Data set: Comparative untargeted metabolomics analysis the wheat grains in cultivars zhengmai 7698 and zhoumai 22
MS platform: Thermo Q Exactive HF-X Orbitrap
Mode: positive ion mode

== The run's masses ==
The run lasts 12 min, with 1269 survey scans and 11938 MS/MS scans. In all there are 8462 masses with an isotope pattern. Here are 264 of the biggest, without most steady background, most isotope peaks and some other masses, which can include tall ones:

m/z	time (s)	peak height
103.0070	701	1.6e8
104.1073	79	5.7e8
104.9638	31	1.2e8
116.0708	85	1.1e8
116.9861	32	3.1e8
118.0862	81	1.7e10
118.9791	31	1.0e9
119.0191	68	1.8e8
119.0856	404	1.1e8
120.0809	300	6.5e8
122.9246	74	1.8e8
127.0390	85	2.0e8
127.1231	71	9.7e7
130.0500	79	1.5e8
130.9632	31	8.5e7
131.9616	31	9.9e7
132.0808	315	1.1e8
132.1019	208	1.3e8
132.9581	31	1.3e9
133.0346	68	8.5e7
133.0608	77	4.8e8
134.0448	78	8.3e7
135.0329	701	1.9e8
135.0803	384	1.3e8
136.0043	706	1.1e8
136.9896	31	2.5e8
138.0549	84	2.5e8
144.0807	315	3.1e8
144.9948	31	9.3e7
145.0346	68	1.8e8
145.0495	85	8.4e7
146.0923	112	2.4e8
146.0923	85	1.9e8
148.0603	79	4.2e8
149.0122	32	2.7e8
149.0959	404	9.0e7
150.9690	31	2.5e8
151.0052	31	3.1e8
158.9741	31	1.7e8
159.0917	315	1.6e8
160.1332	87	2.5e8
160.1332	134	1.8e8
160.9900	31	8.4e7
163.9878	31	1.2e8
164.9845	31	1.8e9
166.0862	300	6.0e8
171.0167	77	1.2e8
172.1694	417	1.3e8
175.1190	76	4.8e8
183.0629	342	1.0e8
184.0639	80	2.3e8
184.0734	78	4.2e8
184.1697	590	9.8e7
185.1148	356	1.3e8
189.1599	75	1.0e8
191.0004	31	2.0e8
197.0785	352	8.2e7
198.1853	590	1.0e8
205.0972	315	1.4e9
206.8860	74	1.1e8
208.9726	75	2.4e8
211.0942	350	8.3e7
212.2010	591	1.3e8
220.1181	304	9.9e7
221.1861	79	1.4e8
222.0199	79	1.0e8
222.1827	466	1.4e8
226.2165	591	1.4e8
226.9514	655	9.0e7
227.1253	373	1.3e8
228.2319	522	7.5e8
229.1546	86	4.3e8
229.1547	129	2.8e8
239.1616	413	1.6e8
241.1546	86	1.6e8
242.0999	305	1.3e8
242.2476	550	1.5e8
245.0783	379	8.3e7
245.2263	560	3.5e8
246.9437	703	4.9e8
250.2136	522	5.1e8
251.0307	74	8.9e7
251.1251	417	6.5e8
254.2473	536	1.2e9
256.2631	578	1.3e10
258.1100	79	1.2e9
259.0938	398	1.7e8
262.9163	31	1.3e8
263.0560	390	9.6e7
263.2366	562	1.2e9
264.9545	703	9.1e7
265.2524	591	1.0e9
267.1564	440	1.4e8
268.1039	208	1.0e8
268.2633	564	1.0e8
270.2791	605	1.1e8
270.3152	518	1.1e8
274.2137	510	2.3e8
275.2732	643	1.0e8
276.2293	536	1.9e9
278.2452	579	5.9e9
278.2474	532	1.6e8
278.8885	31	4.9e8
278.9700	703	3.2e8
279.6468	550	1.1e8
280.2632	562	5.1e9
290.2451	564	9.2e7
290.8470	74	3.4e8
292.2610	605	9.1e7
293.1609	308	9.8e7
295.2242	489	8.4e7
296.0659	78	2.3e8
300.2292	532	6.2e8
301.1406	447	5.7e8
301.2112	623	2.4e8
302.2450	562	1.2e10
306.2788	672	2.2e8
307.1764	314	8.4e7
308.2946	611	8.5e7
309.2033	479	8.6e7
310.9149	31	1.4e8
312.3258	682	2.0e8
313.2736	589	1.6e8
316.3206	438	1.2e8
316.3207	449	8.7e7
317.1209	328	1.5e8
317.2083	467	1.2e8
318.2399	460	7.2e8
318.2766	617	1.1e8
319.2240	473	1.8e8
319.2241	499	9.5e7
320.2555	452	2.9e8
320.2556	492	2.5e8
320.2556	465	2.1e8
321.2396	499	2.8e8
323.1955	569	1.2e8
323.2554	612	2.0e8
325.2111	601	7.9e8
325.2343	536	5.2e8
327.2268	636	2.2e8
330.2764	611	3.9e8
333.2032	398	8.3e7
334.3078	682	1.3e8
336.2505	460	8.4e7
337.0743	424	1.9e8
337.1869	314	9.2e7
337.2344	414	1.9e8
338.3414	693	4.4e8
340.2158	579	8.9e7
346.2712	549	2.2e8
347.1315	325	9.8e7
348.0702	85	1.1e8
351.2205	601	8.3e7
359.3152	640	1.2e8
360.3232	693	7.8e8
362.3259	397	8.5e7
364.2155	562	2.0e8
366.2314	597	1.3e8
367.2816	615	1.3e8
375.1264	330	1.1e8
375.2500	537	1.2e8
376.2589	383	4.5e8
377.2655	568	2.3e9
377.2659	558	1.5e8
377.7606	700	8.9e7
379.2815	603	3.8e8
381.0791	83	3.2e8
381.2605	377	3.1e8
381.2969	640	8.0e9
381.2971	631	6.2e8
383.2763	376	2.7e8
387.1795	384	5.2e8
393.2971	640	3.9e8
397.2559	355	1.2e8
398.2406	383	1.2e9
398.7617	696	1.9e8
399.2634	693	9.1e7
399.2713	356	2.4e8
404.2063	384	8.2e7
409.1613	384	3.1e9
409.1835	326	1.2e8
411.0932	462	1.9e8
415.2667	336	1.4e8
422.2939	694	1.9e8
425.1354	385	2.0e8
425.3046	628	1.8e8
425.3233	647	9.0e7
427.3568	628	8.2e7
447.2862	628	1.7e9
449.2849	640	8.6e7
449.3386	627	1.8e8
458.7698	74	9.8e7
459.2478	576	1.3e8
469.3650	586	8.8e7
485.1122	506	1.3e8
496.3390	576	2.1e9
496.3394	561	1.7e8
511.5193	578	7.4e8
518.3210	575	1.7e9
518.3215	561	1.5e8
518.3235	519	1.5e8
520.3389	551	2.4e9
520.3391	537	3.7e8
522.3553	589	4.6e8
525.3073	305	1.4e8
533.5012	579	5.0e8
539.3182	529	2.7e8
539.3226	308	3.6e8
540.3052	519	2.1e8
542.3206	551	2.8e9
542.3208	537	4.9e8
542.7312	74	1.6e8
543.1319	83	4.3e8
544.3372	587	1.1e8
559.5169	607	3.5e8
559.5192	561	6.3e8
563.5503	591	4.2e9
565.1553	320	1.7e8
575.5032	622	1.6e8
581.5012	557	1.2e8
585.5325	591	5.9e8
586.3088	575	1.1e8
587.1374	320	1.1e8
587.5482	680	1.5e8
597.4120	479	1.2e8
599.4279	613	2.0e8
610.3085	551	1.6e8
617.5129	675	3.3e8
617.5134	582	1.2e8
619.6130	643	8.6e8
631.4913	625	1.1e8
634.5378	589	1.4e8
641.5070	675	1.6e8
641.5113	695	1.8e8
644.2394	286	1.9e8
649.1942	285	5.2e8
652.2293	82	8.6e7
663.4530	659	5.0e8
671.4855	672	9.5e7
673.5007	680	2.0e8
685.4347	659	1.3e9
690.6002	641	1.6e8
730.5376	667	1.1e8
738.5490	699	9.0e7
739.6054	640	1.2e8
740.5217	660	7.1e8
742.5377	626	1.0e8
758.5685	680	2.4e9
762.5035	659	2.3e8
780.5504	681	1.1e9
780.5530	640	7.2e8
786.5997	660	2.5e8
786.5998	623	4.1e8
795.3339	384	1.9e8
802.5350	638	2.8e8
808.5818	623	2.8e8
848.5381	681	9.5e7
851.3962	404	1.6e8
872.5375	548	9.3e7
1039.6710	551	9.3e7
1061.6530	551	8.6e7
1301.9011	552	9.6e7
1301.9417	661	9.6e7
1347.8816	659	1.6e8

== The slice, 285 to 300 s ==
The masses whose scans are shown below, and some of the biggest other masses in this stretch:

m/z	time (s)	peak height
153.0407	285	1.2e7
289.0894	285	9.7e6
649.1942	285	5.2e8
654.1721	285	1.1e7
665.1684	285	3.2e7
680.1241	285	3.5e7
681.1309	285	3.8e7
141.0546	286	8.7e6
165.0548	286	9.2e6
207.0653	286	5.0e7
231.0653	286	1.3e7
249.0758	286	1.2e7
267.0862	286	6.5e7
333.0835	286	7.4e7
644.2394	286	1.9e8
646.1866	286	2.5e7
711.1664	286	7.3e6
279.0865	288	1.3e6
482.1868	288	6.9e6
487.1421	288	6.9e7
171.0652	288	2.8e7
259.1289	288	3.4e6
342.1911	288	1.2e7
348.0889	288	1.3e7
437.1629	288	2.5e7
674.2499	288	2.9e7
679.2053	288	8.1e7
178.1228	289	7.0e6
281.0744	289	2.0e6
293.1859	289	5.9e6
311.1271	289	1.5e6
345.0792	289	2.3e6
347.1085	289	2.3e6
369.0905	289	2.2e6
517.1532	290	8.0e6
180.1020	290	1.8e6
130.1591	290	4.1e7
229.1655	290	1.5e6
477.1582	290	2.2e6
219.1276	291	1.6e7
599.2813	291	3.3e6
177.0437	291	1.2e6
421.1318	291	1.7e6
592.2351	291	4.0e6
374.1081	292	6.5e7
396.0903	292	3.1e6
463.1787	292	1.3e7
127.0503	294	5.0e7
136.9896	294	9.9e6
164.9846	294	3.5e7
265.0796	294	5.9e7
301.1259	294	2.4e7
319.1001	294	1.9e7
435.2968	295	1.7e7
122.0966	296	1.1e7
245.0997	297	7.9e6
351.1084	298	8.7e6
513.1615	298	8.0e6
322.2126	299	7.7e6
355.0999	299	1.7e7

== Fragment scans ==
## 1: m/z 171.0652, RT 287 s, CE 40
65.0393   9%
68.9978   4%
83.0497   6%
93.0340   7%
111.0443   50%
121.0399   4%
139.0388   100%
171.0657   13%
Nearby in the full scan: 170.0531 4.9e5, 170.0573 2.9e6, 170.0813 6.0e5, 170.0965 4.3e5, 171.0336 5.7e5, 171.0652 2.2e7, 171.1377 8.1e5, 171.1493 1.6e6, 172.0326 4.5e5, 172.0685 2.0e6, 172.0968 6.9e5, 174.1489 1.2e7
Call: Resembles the [M+H]+ spectrum of 2,6-Dimethoxy-4-methylphenol (COc1cc(C)cc(OC)c1O, m/z 169.0859); the precursor differs by +O -CH2. So [M+H]+ of C8H10O4.
Fragment ions:
- 65.0393 = C5H5+ loss of C3H6O4
- 83.0497 = C5H7O+ loss of C3H4O3
- 93.0340 = C6H5O+ loss of C2H6O3
- 111.0443 = C6H7O2+ loss of C2H4O2
- 139.0388 = C7H7O3+ loss of CH4O
- 171.0657 = C8H11O4+ (precursor)

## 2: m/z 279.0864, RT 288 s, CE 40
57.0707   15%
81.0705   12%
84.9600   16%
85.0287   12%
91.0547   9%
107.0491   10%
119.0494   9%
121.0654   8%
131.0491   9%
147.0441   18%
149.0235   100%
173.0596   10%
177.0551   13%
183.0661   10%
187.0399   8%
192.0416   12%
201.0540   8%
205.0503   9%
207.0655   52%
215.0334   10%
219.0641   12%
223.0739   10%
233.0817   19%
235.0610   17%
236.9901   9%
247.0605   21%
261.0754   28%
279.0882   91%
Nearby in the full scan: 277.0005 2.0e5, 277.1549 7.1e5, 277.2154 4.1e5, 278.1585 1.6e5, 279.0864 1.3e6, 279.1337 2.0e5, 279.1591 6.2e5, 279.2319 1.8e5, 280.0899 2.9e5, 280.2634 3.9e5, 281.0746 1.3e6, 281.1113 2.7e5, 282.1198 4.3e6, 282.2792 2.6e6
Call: The ion is C14H15O6+. Estimated probability 0.95.
Fragment ions:
- 57.0707 = C4H9+
- 81.0705 = C6H9+ loss of C8H6O6
- 85.0287 = C4H5O2+ loss of C10H10O4
- 91.0547 = C7H7+ loss of C7H8O6
- 107.0491 = C7H7O+ loss of C7H8O5
- 119.0494 = C8H7O+ loss of C6H8O5
- 121.0654 = C8H9O+ loss of C6H6O5
- 131.0491 = C9H7O+ loss of C5H8O5
- 147.0441 = C9H7O2+ loss of C5H8O4
- 149.0235 = C8H5O3+ loss of C6H10O3
- 173.0596 = C11H9O2+ loss of C3H6O4
- 177.0551 = C10H9O3+ loss of C4H6O3
- 183.0661 = C9H11O4+ loss of C5H4O2
- 187.0399 = C11H7O3+ loss of C3H8O3
- 192.0416 = C10H8O4+•
- 205.0503 = C11H9O4+ loss of C3H6O2
- 207.0655 = C11H11O4+ loss of C3H4O2
- 215.0334 = C12H7O4+
- 233.0817 = C13H13O4+ loss of CH2O2
- 235.0610 = C12H11O5+ loss of C2H4O
- 247.0605 = C13H11O5+ loss of CH4O
- 261.0754 = C14H13O5+ loss of H2O
- 279.0882 = C14H15O6+ (precursor)

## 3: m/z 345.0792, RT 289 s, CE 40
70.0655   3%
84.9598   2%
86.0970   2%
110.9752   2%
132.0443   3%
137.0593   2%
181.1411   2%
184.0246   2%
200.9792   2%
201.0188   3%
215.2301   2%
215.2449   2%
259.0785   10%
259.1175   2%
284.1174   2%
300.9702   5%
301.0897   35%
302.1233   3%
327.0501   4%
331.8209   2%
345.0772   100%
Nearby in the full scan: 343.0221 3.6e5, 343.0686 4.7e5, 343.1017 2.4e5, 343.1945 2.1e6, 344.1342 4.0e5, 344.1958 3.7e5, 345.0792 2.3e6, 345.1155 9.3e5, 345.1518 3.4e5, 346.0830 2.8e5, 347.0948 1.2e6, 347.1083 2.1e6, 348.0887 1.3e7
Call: Neutral losses: CO2 to 301.0897, C3H2O3 to 259.0785. Fragments with one fitting formula: 86.0970 C5H12N+, 70.0655 C4H8N+.

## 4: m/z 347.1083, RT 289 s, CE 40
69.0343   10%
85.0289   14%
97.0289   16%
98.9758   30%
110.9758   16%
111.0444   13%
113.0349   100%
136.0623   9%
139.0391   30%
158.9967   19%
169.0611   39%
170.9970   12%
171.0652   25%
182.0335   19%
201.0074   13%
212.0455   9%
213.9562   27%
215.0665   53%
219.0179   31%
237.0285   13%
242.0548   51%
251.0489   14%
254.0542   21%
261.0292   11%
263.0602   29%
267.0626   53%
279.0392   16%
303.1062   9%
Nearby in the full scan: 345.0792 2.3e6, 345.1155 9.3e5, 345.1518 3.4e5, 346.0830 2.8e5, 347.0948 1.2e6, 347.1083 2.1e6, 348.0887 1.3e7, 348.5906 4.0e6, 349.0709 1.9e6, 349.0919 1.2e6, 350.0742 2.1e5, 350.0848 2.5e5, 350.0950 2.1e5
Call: C13H19N2O9+; most likely C13H18N2O9 as [M+H]+. No structure assigned. Estimated probability 0.75.
Fragment ions:
- 69.0343 = C4H5O+
- 85.0289 = C4H5O2+
- 97.0289 = C5H5O2+
- 111.0444 = C6H7O2+
- 113.0349 = C4H5N2O2+
- 139.0391 = C7H7O3+
- 169.0611 = C7H9N2O3+ loss of C6H10O6
- 171.0652 = C8H11O4+ loss of C5H8N2O5
- 182.0335 = C7H6N2O4+•
- 215.0665 = C8H11N2O5+ loss of C5H8O4
- 237.0285 = C10H7NO6+•
- 242.0548 = C9H10N2O6+•
- 254.0542 = C10H10N2O6+•
- 267.0626 = C11H11N2O6+
- 279.0392 = C12H9NO7+•

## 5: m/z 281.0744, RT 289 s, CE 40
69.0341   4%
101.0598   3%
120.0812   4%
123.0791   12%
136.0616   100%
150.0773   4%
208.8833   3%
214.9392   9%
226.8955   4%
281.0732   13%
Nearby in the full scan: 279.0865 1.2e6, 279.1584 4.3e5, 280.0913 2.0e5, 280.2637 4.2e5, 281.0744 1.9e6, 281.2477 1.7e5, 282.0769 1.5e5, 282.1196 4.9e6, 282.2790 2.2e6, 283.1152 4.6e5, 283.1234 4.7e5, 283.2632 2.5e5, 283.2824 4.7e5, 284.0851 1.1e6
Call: Likely inorganic or metal-containing ion. A better scan would help confirm this. Estimated probability 0.78.

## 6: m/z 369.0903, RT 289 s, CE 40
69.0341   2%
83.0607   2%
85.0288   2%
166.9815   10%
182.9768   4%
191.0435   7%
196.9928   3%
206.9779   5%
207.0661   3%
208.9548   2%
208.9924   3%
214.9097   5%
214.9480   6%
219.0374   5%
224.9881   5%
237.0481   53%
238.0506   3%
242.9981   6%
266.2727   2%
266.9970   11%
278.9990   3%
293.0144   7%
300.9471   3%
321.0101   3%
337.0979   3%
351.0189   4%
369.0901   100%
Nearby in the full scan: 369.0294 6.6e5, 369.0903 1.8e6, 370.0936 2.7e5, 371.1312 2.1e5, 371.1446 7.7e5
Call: Elutes with scan 4, and the two masses fit one molecule, C13H18N2O9, as [M+H]+ there and [M+Na]+ here. The ion is then C13H18N2NaO9+.
Fragment ions:
- 191.0435 = C7H8N2NaO3+ loss of C6H10O6
- 206.9779 = C5H3O9+ loss of C8H15N2Na
- 207.0661 = C11H11O4+ loss of C2H7N2NaO5
- 208.9924 = C5H5O9+ loss of C8H13N2Na
- 219.0374 = C8H8N2NaO4+ loss of C5H10O5
- 237.0481 = C8H10N2NaO5+ loss of C5H8O4
- 242.9981 = C6H6NNaO8+•
- 369.0901 = C13H18N2NaO9+ (precursor)

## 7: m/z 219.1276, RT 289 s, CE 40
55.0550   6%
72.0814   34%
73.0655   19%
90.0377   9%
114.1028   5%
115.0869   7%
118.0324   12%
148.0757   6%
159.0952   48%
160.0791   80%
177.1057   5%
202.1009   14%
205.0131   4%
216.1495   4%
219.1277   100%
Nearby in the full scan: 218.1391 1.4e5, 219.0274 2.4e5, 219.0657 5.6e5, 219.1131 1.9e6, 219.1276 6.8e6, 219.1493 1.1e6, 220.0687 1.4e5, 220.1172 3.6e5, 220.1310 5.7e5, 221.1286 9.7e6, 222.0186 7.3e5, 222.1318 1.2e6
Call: C8H19N4OS+; most likely C8H18N4OS as [M+H]+. No structure assigned. Estimated probability 0.90.
Fragment ions:
- 55.0550 = C4H7+ loss of C4H12N4OS
- 72.0814 = C4H10N+ loss of C4H9N3OS
- 73.0655 = C4H9O+ loss of C4H10N4S
- 90.0377 = C3H8NS+ loss of C5H11N3O
- 114.1028 = C5H12N3+ loss of C3H7NOS
- 115.0869 = C5H11N2O+ loss of C3H8N2S
- 118.0324 = C4H8NOS+ loss of C4H11N3
- 159.0952 = C7H15N2S+ loss of CH4N2O
- 160.0791 = C7H14NOS+ loss of CH5N3
- 177.1057 = C7H17N2OS+ loss of CH2N2
- 202.1009 = C8H16N3OS+ loss of NH3
- 219.1277 = C8H19N4OS+ (precursor)

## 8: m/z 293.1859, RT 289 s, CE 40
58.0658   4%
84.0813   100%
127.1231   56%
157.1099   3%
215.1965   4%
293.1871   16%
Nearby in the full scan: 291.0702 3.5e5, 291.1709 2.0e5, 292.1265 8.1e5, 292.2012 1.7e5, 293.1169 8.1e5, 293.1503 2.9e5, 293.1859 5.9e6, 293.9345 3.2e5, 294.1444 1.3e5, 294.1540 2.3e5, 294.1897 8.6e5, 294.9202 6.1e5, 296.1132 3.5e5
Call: C16H25N2O3+; most likely C16H24N2O3 as [M+H]+. No structure assigned. Estimated probability 0.86.
Fragment ions:
- 84.0813 = C5H10N+
- 127.1231 = C7H15N2+ loss of C9H10O3
- 293.1871 = C16H25N2O3+ (precursor)

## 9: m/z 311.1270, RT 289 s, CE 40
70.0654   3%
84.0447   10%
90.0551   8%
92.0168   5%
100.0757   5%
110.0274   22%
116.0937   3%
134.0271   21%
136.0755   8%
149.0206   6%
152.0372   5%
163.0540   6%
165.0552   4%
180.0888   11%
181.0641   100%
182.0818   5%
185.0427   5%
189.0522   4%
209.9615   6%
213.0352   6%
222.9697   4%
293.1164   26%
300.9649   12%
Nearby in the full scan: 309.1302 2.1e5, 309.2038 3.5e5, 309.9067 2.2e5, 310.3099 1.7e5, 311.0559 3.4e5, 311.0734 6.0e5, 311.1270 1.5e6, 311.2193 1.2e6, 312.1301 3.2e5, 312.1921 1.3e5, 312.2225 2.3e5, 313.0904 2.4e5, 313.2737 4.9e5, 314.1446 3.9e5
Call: C11H23N2O6S+; most likely C11H22N2O6S as [M+H]+. No structure assigned. Estimated probability 0.89. The spectrum may be mixed.
Fragment ions:
- 84.0447 = C4H6NO+
- 90.0551 = C3H8NO2+
- 92.0168 = C2H6NOS+
- 100.0757 = C5H10NO+
- 110.0274 = C2H8NO2S+
- 134.0271 = C4H8NO2S+ loss of C7H15NO4
- 136.0755 = C8H10NO+
- 149.0206 = C3H5N2O5+ loss of C8H18OS
- 163.0540 = C5H11N2O2S+ loss of C6H12O4
- 165.0552 = C9H9O3+
- 181.0641 = C5H13N2O3S+ loss of C6H10O3
- 182.0818 = C9H12NO3+
- 293.1164 = C11H21N2O5S+ loss of H2O
Ranked candidates for C11H22N2O6S [M+H]+:
- CC(C)(CO)C(O)C(=O)NCCC(=O)NCCS(=O)O (in silico), p=0.22
- not listed, p=0.78

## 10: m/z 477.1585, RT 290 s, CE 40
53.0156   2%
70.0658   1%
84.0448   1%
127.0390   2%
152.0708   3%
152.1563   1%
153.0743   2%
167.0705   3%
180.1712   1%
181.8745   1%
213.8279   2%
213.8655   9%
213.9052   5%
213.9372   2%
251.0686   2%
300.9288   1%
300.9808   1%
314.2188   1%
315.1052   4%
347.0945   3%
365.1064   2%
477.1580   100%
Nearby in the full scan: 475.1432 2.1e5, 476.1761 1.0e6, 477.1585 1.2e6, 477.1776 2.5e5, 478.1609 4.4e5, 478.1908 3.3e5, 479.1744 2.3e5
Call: Neutral losses: C6H10O5 to 315.1052. Fragments with one fitting formula: 84.0448 C4H6NO+, 70.0658 C4H8N+.

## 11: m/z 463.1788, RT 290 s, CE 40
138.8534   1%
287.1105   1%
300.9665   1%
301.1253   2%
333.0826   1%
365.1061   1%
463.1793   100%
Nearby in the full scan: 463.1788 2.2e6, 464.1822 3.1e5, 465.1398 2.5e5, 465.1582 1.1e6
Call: Ion formula probably C18H32NaO12+. Estimated probability 0.82.
Fragment ions:
- 287.1105 = C11H20NaO7+ loss of C7H12O5
- 301.1253 = C12H22NaO7+ loss of C6H10O5
- 365.1061 = C12H22NaO11+ loss of C6H10O
- 463.1793 = C18H32NaO12+ (precursor)
Ranked candidates for C18H32O12 [M+Na]+:
- CCCCCC(=O)OCC1OC(OC2OC(CO)C(O)C(O)C2O)C(O)C(O)C1O, p=0.20
- not listed, p=0.80

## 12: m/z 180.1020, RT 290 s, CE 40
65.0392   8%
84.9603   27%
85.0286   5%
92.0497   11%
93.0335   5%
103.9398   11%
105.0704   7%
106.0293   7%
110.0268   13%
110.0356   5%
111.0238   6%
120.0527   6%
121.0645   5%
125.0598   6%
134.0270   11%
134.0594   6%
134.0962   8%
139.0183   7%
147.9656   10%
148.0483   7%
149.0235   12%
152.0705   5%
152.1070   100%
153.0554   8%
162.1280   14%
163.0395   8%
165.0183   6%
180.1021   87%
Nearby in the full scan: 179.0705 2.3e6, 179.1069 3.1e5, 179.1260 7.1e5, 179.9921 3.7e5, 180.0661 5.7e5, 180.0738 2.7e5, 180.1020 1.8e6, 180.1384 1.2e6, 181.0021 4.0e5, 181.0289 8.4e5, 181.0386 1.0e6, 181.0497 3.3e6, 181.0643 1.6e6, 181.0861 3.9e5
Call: Tentatively fusaric acid, CCCCc1ccc(C(=O)O)nc1 (C10H13NO2, [M+H]+). Estimated probability 0.64. The spectrum may be mixed.
Fragment ions:
- 65.0392 = C5H5+ loss of C5H9NO2
- 85.0286 = C4H5O2+ loss of C6H9N
- 92.0497 = C6H6N+ loss of C4H8O2
- 93.0335 = C6H5O+ loss of C4H9NO
- 105.0704 = C8H9+ loss of C2H5NO2
- 106.0293 = C6H4NO+ loss of C4H10O
- 121.0645 = C8H9O+ loss of C2H5NO
- 125.0598 = C7H9O2+ loss of C3H5N
- 134.0962 = C9H12N+ loss of CH2O2
- 152.0705 = C8H10NO2+ loss of C2H4
- 152.1070 = C9H14NO+ loss of CO
- 180.1021 = C10H14NO2+ (precursor)
Ranked candidates for C10H13NO2 [M+H]+:
- fusaric acid, CCCCc1ccc(C(=O)O)nc1, p=0.64
- not listed, p=0.36

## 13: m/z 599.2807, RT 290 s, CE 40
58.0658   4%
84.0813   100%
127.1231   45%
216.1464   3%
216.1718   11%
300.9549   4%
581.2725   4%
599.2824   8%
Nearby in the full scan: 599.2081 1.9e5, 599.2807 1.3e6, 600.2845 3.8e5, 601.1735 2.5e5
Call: Tentative formulas, best first: C28H43N2O12+, score 0.69; C27H44N4O9P+, score 0.25. If C28H43N2O12+: peaks explained: 581.2725 C28H41N2O11+, 127.1231 C7H15N2+, 84.0813 C5H10N+, 58.0658 C3H8N+.

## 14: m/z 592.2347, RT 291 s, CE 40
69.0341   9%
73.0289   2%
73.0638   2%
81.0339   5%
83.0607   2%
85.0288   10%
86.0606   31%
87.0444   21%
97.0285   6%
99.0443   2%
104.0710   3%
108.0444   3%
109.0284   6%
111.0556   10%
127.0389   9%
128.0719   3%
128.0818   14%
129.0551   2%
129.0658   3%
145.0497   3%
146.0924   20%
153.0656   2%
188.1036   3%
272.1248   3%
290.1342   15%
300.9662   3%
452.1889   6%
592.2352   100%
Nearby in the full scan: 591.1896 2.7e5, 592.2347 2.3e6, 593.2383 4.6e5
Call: C24H38N3O14+; most likely C24H37N3O14 as [M+H]+. No structure assigned. Estimated probability 0.91.
Fragment ions:
- 69.0341 = C4H5O+
- 73.0289 = C3H5O2+
- 81.0339 = C5H5O+
- 83.0607 = C4H7N2+
- 85.0288 = C4H5O2+
- 86.0606 = C4H8NO+
- 87.0444 = C4H7O2+
- 97.0285 = C5H5O2+
- 99.0443 = C5H7O2+
- 104.0710 = C4H10NO2+
- 108.0444 = C6H6NO+
- 109.0284 = C6H5O2+
- 111.0556 = C5H7N2O+
- 127.0389 = C6H7O3+
- 128.0719 = C6H10NO2+
- 128.0818 = C5H10N3O+
- 129.0551 = C6H9O3+
- 129.0658 = C5H9N2O2+
- 145.0497 = C6H9O4+
- 146.0924 = C5H12N3O2+
- 153.0656 = C7H9N2O2+
- 188.1036 = C7H14N3O3+
- 272.1248 = C11H18N3O5+
- 290.1342 = C11H20N3O6+
- 300.9662 = C4H3N3O13+•
- 452.1889 = C17H30N3O11+ loss of C7H8O3
- 592.2352 = C24H38N3O14+ (precursor)

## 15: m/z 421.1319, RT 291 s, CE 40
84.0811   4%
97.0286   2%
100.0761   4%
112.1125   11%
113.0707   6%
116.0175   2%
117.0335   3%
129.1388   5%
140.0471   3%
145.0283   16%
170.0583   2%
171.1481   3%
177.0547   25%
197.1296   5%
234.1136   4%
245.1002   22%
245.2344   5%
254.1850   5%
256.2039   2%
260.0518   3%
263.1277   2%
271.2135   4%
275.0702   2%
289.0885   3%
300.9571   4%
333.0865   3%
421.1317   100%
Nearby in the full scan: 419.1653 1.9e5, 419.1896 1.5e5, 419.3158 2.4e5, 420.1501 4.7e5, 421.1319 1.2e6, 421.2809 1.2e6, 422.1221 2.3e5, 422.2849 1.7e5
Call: Neutral losses: C6H8O6 to 245.1002. Fragments with one fitting formula: 129.1388 C7H17N2+, 113.0707 C5H9N2O+, 112.1125 C7H14N+, 100.0761 C5H10NO+, 84.0811 C5H10N+. Commonly read as 84.0811 (lysine or pipecolate immonium), though other structures fit. The spectrum may be mixed.

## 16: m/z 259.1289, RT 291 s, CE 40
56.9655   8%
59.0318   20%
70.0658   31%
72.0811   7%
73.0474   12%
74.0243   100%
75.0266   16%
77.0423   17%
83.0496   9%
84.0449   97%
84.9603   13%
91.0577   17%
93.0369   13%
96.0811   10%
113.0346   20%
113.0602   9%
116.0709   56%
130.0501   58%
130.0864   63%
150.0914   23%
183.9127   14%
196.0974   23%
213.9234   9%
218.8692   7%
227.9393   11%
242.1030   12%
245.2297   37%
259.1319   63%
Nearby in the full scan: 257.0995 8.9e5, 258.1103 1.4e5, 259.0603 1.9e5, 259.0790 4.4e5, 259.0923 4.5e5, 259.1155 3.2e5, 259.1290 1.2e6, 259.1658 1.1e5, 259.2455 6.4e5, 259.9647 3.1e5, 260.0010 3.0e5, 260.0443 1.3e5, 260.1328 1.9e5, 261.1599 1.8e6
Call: Tentative formulas, best first: C11H19N2O5+, score 0.83. Top candidate: [M+H]+ of C11H18N2O5. If C11H19N2O5+: assigned ions: 242.1030 C11H16NO5+, 196.0974 C10H14NO3+, 150.0914 C9H12NO+, 130.0864 C6H12NO2+, 130.0501 C5H8NO3+, 116.0709 C5H10NO2+, 113.0602 C6H9O2+, 113.0346 C4H5N2O2+, 96.0811 C6H10N+, 84.0449 C4H6NO+, 83.0496 C5H7O+, 74.0243 C2H4NO2+, 72.0811 C4H10N+, 70.0658 C4H8N+. Neutral losses: C5H7NO3 to 130.0864. The spectrum may be mixed.

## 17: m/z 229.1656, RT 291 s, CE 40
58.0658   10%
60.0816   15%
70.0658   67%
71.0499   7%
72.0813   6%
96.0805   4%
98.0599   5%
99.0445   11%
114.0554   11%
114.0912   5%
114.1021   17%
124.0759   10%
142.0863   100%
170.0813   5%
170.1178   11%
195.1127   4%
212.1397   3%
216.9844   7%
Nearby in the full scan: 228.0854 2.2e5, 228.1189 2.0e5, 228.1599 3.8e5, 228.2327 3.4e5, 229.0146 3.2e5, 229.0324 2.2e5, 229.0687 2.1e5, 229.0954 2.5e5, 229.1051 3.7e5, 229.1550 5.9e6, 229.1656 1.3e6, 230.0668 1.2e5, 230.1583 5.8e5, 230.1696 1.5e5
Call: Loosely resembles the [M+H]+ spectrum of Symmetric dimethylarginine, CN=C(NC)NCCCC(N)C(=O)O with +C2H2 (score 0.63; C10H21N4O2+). Tentative formulas, best first: C10H21N4O2+, score 0.94. Top candidate: [M+H]+ of C10H20N4O2. If C10H21N4O2+: fragment formulas: 170.1178 C9H16NO2+, 142.0863 C7H12NO2+, 124.0759 C7H10NO+, 114.1021 C5H12N3+, 114.0912 C6H12NO+, 114.0554 C5H8NO2+, 99.0445 C5H7O2+, 98.0599 C5H8NO+, 72.0813 C4H10N+, 71.0499 C4H7O+, 70.0658 C4H8N+, 60.0816 C3H10N+, 58.0658 C3H8N+. The spectrum may be mixed.

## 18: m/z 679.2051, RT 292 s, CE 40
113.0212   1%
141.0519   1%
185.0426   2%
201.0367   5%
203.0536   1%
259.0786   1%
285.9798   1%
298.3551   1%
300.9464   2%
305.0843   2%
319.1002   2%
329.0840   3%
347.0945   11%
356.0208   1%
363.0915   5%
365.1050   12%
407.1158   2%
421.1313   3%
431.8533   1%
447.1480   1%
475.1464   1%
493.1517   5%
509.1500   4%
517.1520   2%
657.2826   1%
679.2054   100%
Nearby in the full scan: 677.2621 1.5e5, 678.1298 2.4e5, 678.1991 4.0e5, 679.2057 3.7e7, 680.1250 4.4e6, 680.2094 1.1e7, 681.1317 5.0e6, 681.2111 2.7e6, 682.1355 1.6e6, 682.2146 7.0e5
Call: C26H40NaO19+; most likely C26H40O19 as [M+Na]+. No structure assigned. Estimated probability 0.99.
Fragment ions:
- 113.0212 = C3H6NaO3+
- 141.0519 = C5H10NaO3+
- 185.0426 = C6H10NaO5+
- 201.0367 = C6H10NaO6+
- 203.0536 = C6H12NaO6+
- 259.0786 = C9H16NaO7+
- 305.0843 = C10H18NaO9+
- 319.1002 = C11H20NaO9+
- 329.0840 = C12H18NaO9+
- 347.0945 = C12H20NaO10+
- 365.1050 = C12H22NaO11+
- 407.1158 = C14H24NaO12+
- 421.1313 = C15H26NaO12+
- 447.1480 = C17H28NaO12+
- 475.1464 = C20H27O13+
- 493.1517 = C18H30NaO14+ loss of C8H10O5
- 517.1520 = C20H30NaO14+ loss of C6H10O5
- 679.2054 = C26H40NaO19+ (precursor)

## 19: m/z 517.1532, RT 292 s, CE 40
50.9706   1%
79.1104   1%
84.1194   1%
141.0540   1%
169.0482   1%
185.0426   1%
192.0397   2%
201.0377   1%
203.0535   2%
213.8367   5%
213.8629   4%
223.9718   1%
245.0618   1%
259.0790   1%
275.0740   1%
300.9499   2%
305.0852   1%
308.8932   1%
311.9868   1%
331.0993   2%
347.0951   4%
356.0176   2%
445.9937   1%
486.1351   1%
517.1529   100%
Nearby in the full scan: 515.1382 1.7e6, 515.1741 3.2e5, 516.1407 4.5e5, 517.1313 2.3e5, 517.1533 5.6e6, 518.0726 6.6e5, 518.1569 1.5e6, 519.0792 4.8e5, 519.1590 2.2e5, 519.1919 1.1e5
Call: Ion formula probably C20H30NaO14+. Estimated probability 0.79.
Fragment ions:
- 141.0540 = C7H9O3+
- 169.0482 = C6H10NaO4+
- 185.0426 = C6H10NaO5+
- 192.0397 = C8H9NaO4+•
- 201.0377 = C6H10NaO6+
- 203.0535 = C6H12NaO6+
- 259.0790 = C9H16NaO7+
- 275.0740 = C9H16NaO8+
- 305.0852 = C10H18NaO9+
- 331.0993 = C12H20NaO9+ loss of C8H10O5
- 347.0951 = C12H20NaO10+ loss of C8H10O4
- 486.1351 = C19H27NaO13+•
- 517.1529 = C20H30NaO14+ (precursor)

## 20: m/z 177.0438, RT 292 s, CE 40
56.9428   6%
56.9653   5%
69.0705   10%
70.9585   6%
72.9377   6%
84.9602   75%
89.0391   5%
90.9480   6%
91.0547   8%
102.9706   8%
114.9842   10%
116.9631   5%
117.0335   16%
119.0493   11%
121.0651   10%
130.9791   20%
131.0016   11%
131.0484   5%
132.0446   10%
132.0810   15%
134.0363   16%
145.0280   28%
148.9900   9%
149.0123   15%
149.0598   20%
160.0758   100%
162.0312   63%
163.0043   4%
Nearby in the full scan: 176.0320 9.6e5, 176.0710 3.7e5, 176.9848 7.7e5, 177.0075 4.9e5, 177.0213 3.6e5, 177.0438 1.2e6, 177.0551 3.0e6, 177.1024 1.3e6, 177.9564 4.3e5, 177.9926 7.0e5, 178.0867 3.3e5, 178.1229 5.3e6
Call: Reads as calcium adduct ion (CaC6H12NONa+). Estimated probability 0.76. The spectrum may be mixed.

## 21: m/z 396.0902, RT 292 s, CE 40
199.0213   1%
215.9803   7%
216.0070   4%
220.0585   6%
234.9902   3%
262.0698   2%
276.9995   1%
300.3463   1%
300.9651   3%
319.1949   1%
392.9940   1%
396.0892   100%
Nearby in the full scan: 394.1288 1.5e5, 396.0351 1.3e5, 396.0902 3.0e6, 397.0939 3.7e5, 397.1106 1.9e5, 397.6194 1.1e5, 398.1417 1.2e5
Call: The ion is C15H19NNaO10+. Another ion of the same compound would help confirm this.

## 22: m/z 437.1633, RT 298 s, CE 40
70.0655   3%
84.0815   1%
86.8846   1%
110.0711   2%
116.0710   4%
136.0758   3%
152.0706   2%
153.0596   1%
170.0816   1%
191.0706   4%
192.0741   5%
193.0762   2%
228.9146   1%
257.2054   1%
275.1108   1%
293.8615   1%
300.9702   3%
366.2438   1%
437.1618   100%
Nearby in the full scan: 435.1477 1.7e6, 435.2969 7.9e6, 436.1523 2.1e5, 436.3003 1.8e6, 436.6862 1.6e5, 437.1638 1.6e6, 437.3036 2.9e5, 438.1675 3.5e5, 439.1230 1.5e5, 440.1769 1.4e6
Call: Neutral losses: C6H10O5 to 275.1108. Fragments with one fitting formula: 116.0710 C5H10NO2+, 110.0711 C5H8N3+, 84.0815 C5H10N+, 70.0655 C4H8N+. Commonly read as 110.0711 (histidine immonium), 84.0815 (lysine or pipecolate immonium), 70.0655 (proline immonium), though other structures fit.

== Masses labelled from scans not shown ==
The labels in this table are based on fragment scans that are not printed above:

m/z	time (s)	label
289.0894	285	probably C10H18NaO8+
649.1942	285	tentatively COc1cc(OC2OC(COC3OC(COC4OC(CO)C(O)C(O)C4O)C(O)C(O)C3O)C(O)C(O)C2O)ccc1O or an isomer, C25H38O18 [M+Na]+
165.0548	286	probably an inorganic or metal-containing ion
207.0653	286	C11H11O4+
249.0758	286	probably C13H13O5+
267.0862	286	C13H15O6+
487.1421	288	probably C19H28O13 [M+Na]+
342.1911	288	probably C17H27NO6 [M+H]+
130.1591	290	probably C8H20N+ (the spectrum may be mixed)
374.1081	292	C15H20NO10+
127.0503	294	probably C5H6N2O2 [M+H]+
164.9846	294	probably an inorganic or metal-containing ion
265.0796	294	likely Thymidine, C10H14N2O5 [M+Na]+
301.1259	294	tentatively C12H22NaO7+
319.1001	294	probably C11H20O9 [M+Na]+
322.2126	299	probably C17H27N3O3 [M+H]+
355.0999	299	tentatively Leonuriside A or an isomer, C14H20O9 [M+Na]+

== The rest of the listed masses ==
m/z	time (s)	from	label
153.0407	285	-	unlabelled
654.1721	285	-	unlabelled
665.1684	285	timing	probably [M+K]+ of the molecule that gives 649.1942 (C25H38O18)
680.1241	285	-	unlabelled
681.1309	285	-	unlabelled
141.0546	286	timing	probably an in-source fragment of the molecule that gives 517.1532 (tentatively C20H30NaO14+)
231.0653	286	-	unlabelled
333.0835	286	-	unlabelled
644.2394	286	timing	probably [M+NH4]+ of the molecule that gives 649.1942 (C25H38O18)
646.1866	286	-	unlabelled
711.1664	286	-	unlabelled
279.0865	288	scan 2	C14H15O6+
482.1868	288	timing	probably [M+NH4]+ of the molecule that gives 487.1421 (C19H28O13)
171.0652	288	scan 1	probably C8H10O4 [M+H]+
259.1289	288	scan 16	unlabelled
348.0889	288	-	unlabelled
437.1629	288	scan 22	unlabelled
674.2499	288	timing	probably [M+NH4]+ of the molecule that gives 679.2053 (C26H40O19)
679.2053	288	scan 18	probably C26H40O19 [M+Na]+
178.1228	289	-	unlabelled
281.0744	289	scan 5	probably an inorganic or metal-containing ion
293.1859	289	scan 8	probably C16H24N2O3 [M+H]+
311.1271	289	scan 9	probably C11H22N2O6S [M+H]+ (the spectrum may be mixed)
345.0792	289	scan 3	unlabelled
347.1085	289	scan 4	probably C13H18N2O9 [M+H]+
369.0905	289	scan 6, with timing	probably [M+Na]+ of the molecule that gives 347.1085 (C13H18N2O9)
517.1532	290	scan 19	tentatively C20H30NaO14+
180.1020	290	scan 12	tentatively fusaric acid, C10H13NO2 [M+H]+ (the spectrum may be mixed)
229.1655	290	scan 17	unlabelled
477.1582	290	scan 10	unlabelled
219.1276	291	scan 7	probably C8H18N4OS [M+H]+
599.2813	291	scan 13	unlabelled
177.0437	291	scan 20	probably a calcium adduct ion
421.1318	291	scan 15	unlabelled
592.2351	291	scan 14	probably C24H37N3O14 [M+H]+
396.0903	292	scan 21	probably C15H19NNaO10+
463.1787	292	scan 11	tentatively C18H32NaO12+
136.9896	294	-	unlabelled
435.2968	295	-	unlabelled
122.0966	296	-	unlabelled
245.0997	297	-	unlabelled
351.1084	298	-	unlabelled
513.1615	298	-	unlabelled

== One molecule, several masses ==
- At 285 s, 3 masses probably come from one molecule, tentatively COc1cc(OC2OC(COC3OC(COC4OC(CO)C(O)C(O)C4O)C(O)C(O)C3O)C(O)C(O)C2O)ccc1O or an isomer (C25H38O18): 649.1942 [M+Na]+, 644.2394 [M+NH4]+ and 665.1684 [M+K]+.
- At 288 s, 2 masses probably come from one molecule, C19H28O13: 487.1421 [M+Na]+ and 482.1868 [M+NH4]+.
- At 288 s, 2 masses probably come from one molecule, C26H40O19: 679.2053 [M+Na]+ and 674.2499 [M+NH4]+.
- At 289 s, 2 masses probably come from one molecule, C13H18N2O9: 347.1085 [M+H]+ and 369.0905 [M+Na]+.